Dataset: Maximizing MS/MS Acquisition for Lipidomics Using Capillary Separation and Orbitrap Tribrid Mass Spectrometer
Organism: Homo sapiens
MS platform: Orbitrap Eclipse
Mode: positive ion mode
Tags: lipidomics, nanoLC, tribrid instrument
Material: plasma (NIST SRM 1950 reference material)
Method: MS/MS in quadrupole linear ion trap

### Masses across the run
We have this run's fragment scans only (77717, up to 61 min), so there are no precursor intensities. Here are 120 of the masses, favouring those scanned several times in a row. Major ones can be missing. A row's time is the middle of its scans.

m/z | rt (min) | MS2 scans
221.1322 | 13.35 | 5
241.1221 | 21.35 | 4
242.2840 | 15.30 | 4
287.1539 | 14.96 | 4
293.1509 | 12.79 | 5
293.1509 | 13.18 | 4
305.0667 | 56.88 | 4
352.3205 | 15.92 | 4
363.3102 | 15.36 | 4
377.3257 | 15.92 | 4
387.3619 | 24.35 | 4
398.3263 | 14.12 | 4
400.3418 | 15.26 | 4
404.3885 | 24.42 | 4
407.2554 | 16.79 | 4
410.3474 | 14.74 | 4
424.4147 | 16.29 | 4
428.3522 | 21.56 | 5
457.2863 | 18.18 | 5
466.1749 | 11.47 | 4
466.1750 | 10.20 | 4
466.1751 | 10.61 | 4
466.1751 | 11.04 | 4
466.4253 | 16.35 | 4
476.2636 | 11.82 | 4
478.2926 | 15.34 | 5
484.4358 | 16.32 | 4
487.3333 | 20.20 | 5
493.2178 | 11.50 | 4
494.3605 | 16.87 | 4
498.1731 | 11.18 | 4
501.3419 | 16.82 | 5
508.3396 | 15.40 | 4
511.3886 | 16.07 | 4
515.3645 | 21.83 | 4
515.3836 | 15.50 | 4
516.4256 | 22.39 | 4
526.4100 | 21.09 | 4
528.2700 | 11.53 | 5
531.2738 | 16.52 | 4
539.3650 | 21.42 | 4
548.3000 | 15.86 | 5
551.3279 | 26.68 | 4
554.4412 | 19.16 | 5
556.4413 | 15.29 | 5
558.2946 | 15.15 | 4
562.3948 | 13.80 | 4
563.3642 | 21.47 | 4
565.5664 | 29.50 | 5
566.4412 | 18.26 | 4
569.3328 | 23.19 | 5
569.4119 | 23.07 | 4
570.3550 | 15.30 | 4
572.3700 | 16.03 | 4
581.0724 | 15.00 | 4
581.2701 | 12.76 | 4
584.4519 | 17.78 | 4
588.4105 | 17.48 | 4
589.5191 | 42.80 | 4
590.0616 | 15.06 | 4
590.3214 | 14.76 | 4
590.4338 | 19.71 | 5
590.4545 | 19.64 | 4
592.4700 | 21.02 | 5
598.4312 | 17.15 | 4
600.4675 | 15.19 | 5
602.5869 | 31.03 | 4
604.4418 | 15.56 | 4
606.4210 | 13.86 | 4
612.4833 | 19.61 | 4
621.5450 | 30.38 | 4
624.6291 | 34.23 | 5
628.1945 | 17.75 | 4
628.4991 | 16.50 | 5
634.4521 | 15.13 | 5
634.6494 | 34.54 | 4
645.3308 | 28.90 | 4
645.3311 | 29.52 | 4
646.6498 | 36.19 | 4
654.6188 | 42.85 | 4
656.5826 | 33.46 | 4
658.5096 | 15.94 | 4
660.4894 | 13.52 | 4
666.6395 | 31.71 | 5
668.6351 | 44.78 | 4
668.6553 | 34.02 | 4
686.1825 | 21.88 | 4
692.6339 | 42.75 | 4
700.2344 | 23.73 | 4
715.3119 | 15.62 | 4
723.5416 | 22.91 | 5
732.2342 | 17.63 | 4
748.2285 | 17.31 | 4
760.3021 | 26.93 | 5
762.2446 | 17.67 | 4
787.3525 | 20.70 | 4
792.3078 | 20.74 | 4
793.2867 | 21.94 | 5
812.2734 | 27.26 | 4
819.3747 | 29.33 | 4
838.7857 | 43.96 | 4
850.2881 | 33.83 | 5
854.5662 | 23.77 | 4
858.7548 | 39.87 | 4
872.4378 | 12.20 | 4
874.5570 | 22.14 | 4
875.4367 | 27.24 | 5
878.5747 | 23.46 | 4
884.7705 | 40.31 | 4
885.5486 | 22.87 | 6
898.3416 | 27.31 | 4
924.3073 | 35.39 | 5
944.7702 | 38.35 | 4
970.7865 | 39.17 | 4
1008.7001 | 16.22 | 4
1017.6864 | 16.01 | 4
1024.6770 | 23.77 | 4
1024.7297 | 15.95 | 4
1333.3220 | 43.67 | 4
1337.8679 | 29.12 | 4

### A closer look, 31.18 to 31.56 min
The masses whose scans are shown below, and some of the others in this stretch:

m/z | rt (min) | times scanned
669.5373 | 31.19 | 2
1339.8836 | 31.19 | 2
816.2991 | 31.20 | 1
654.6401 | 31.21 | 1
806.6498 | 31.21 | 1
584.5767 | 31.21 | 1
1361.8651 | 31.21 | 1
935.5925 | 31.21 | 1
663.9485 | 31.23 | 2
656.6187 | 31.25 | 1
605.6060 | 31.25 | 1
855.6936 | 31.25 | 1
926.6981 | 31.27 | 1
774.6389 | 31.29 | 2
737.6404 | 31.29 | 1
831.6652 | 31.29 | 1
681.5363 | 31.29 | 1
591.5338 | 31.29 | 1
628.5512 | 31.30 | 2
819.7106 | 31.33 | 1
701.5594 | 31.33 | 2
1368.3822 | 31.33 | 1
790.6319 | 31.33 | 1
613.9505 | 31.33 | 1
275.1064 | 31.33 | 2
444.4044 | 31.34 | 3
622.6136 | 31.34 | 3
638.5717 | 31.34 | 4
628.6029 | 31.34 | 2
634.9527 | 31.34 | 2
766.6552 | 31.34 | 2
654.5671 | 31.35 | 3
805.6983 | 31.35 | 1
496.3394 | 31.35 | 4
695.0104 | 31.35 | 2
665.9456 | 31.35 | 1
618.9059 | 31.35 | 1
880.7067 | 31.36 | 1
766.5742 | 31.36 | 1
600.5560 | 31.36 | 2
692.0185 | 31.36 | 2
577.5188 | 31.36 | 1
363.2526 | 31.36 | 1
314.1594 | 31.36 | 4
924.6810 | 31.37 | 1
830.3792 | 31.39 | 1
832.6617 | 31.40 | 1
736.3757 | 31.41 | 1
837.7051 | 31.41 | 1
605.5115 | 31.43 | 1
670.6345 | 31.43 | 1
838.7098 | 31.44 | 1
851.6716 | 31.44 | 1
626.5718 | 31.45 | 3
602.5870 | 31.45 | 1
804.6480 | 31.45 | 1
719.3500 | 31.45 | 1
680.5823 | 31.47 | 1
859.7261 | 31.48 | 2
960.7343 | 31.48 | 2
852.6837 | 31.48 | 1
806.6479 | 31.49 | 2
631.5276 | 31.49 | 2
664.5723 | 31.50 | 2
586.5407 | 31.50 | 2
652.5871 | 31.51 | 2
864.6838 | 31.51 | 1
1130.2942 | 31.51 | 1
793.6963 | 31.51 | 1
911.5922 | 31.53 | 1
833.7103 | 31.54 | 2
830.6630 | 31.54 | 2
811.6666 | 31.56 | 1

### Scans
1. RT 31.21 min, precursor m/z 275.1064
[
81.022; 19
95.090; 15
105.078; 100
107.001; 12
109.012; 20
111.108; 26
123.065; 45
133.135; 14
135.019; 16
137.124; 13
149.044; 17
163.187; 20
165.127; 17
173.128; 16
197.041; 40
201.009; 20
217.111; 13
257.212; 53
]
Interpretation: Not annotated.

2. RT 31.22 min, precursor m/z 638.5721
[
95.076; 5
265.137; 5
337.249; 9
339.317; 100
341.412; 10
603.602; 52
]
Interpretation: Tentative composition C39H76NO5+. Some main peaks are unassigned, so the spectrum may be mixed.

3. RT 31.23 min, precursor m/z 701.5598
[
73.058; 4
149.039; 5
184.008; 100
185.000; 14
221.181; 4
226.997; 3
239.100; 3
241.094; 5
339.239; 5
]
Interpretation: Tentative composition C39H78N2O6P+. This scan alone may not settle the call.

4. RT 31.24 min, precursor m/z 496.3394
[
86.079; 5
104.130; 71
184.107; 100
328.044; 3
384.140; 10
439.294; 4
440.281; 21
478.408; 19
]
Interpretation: Tentative composition C24H51NO7P+. This scan alone may not settle the call. Some main peaks are unassigned, so the spectrum may be mixed.

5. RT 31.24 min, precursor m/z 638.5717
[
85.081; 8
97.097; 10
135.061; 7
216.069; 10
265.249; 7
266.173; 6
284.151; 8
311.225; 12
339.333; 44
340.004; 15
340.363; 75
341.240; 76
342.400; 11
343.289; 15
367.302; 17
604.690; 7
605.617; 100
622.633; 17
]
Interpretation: Tentative composition C39H76NO5+. Some main peaks are unassigned, so the spectrum may be mixed.

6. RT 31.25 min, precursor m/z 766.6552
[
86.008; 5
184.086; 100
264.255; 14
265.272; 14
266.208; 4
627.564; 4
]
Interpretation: Ion formula C46H88NO7+; adduct and structure open. This scan alone may not settle the call. Some main peaks are unassigned, so the spectrum may be mixed.

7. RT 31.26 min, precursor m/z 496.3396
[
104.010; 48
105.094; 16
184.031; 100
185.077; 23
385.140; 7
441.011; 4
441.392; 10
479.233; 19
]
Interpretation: Ion formula C24H51NO7P+; adduct and structure open. This scan alone may not settle the call.

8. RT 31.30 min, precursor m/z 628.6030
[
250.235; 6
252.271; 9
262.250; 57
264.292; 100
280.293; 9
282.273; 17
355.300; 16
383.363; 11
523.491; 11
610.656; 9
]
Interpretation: Ion formula C42H78NO2+; adduct and structure open. This scan alone may not settle the call. Some main peaks are unassigned, so the spectrum may be mixed.

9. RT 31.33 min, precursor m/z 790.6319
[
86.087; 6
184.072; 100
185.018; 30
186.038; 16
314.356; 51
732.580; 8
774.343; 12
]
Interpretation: phosphatidylcholine; PC 36:0; C44H88NO8P; [M+H]+.
Peak assignments: 184.072: C5H15NO4P+

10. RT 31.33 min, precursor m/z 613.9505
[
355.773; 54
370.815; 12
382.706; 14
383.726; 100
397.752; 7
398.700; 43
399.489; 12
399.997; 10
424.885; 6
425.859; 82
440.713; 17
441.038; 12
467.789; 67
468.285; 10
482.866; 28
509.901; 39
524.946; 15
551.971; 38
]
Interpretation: Reads as inorganic or metal-containing ion. Estimated probability 0.65.

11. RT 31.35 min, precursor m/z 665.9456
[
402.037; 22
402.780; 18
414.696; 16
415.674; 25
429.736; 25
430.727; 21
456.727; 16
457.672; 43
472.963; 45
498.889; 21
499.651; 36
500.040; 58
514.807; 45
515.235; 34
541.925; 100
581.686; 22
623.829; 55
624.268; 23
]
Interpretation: Reads as inorganic or metal-containing ion. Estimated probability 0.65.

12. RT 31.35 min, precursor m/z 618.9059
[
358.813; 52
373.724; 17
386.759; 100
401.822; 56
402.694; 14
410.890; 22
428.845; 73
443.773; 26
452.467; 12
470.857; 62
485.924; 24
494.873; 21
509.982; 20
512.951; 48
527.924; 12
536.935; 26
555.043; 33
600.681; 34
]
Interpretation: Reads as inorganic or metal-containing ion. Estimated probability 0.65.

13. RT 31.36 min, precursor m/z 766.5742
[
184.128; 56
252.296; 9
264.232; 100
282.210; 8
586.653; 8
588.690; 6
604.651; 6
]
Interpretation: Likely the lipid PC 36:3 (C44H82NO8P, [M+H-H2O]+). Estimated probability 0.72.
Peak assignments: 264.232: C17H30NO+

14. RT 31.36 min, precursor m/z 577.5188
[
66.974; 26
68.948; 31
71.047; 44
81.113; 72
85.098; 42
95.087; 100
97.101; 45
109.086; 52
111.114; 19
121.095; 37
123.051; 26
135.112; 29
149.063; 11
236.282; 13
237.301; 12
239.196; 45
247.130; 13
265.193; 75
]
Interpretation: Unassigned.

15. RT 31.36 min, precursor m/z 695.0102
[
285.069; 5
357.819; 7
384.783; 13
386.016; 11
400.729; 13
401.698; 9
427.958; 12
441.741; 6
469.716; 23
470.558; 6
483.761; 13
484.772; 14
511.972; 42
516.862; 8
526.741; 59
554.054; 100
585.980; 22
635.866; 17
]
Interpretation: Reads as inorganic or metal-containing ion. Estimated probability 0.65.

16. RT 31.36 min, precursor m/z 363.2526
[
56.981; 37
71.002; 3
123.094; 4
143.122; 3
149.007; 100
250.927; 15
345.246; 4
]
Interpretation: Tentative composition C22H35O4+. This scan alone may not settle the call. Some main peaks are unassigned, so the spectrum may be mixed.

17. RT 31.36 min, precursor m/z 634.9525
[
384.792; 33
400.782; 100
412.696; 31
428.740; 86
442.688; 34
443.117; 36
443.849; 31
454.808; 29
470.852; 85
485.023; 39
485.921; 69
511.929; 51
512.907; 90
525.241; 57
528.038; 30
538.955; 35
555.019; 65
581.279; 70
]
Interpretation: Reads as inorganic or metal-containing ion. Estimated probability 0.65.

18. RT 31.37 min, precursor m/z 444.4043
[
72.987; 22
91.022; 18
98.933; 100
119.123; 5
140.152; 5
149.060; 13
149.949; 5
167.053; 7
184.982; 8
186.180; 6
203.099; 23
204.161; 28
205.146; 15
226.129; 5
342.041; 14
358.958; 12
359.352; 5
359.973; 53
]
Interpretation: Tentative composition C26H54NO4+. Some main peaks are unassigned, so the spectrum may be mixed.

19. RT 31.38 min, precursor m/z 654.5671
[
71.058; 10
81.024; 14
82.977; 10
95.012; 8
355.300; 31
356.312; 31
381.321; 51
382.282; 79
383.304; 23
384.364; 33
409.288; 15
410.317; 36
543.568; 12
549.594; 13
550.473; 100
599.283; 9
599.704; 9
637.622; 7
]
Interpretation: Tentative composition C39H76NO6+. This ion alone may not settle the call.

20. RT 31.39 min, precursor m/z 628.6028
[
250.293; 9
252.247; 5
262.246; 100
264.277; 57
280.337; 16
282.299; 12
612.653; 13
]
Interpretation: Tentative composition C42H78NO2+. Some main peaks are unassigned, so the spectrum may be mixed.

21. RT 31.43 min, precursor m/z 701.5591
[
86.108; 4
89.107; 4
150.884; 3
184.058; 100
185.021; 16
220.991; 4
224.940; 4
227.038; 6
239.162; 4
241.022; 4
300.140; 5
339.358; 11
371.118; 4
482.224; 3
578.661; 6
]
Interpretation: Tentative composition C39H78N2O6P+. This scan alone may not settle the call. Some main peaks are unassigned, so the spectrum may be mixed.

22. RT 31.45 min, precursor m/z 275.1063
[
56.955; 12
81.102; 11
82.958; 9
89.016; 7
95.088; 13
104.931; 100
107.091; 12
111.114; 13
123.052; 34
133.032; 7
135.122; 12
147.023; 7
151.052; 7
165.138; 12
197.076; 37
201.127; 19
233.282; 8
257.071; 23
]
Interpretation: Unassigned.

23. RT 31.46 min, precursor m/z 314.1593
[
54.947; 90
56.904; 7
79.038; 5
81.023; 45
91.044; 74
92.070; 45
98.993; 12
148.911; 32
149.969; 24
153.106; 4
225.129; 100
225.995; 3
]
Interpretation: Tentative composition C15H24NO6+. This scan alone may not settle the call. Some main peaks are unassigned, so the spectrum may be mixed.

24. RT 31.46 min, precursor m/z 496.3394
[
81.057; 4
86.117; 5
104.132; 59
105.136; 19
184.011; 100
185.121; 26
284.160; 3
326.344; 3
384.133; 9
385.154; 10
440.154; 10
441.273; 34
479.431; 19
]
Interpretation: Tentative composition C24H51NO7P+. This scan alone may not settle the call. Some main peaks are unassigned, so the spectrum may be mixed.

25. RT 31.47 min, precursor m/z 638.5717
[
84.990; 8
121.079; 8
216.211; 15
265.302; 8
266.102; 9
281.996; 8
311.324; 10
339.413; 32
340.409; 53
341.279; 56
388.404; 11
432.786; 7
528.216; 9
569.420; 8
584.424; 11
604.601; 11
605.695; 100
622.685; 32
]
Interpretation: Tentative composition C39H76NO5+. Some main peaks are unassigned, so the spectrum may be mixed.

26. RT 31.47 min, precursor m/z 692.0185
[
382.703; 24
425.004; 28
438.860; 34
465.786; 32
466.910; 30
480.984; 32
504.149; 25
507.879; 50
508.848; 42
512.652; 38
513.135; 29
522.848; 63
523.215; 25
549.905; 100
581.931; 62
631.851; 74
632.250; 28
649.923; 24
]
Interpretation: Reads as inorganic or metal-containing ion. Estimated probability 0.65.

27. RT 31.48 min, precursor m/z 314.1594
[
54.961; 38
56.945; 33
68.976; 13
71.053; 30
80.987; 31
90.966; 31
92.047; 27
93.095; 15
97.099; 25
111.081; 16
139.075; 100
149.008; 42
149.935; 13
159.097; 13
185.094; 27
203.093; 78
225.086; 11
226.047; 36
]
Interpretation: Tentative composition C15H24NO6+. Estimated probability 0.54.
Peak assignments: 111.081: C7H11O+ | 139.075: C8H11O2+ | 149.008: C4H5O6+ | 203.093: C12H13NO2+• | 226.047: C10H10O6+•

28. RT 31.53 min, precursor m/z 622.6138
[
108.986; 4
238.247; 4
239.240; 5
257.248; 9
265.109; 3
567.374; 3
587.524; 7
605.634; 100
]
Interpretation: Tentative composition C40H80NO3+. Some main peaks are unassigned, so the spectrum may be mixed.

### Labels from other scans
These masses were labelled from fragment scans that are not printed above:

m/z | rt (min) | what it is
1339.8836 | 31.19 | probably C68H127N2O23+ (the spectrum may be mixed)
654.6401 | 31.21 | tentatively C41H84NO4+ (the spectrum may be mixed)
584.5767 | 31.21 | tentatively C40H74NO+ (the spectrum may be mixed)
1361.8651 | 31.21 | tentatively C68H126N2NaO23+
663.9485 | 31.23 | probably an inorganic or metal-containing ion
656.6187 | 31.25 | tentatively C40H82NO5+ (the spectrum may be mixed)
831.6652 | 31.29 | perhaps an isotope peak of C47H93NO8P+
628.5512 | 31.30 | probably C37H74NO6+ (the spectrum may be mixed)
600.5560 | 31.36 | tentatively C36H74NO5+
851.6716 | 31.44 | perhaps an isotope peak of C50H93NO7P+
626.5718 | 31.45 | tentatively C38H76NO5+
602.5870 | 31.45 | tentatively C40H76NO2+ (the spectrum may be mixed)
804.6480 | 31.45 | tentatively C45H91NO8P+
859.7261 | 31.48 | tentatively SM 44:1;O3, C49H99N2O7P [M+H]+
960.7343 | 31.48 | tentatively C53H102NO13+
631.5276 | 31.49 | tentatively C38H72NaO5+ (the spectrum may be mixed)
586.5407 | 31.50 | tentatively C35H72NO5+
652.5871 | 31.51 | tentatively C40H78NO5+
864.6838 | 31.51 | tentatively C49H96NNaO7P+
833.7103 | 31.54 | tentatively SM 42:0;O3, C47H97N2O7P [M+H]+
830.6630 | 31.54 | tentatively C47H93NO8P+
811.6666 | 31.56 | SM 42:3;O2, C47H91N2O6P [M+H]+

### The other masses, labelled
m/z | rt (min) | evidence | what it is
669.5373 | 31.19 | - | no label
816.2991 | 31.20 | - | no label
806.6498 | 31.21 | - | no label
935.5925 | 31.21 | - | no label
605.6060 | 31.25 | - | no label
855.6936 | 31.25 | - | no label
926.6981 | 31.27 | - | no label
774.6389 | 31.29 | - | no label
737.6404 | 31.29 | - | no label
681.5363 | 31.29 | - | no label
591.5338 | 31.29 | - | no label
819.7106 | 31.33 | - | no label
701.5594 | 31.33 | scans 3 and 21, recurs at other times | tentatively C39H78N2O6P+ (perhaps background, or a peak's tail)
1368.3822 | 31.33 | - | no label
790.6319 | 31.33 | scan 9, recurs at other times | PC 36:0, C44H88NO8P [M+H]+ (perhaps background, or a peak's tail)
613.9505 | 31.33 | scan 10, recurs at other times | probably an inorganic or metal-containing ion (perhaps background, or a peak's tail)
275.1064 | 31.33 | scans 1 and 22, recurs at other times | no label (perhaps background, or a peak's tail)
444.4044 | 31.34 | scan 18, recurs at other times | tentatively C26H54NO4+ (the spectrum may be mixed) (perhaps background, or a peak's tail)
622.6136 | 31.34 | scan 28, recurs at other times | tentatively C40H80NO3+ (the spectrum may be mixed) (perhaps background, or a peak's tail)
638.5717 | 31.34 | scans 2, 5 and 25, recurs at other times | tentatively C39H76NO5+ (the spectrum may be mixed) (perhaps background, or a peak's tail)
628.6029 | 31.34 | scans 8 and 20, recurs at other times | probably C42H78NO2+ (the spectrum may be mixed) (perhaps background, or a peak's tail)
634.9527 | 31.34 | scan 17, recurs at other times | probably an inorganic or metal-containing ion (perhaps background, or a peak's tail)
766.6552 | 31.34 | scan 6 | probably C46H88NO7+ (the spectrum may be mixed)
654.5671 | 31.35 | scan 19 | tentatively C39H76NO6+
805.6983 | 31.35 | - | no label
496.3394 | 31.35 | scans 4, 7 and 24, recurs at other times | tentatively C24H51NO7P+ (the spectrum may be mixed) (perhaps background, or a peak's tail)
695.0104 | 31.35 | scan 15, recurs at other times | probably an inorganic or metal-containing ion (perhaps background, or a peak's tail)
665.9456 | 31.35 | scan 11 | probably an inorganic or metal-containing ion
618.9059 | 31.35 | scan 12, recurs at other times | probably an inorganic or metal-containing ion (perhaps background, or a peak's tail)
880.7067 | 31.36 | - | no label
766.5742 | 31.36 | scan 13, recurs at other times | likely PC 36:3, C44H82NO8P [M+H-H2O]+ (perhaps background, or a peak's tail)
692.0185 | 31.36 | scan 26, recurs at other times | probably an inorganic or metal-containing ion (perhaps background, or a peak's tail)
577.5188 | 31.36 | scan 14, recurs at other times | no label (perhaps background, or a peak's tail)
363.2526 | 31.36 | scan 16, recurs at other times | tentatively C22H35O4+ (the spectrum may be mixed) (perhaps background, or a peak's tail)
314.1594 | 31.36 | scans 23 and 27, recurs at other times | tentatively C15H24NO6+ (the spectrum may be mixed) (perhaps background, or a peak's tail)
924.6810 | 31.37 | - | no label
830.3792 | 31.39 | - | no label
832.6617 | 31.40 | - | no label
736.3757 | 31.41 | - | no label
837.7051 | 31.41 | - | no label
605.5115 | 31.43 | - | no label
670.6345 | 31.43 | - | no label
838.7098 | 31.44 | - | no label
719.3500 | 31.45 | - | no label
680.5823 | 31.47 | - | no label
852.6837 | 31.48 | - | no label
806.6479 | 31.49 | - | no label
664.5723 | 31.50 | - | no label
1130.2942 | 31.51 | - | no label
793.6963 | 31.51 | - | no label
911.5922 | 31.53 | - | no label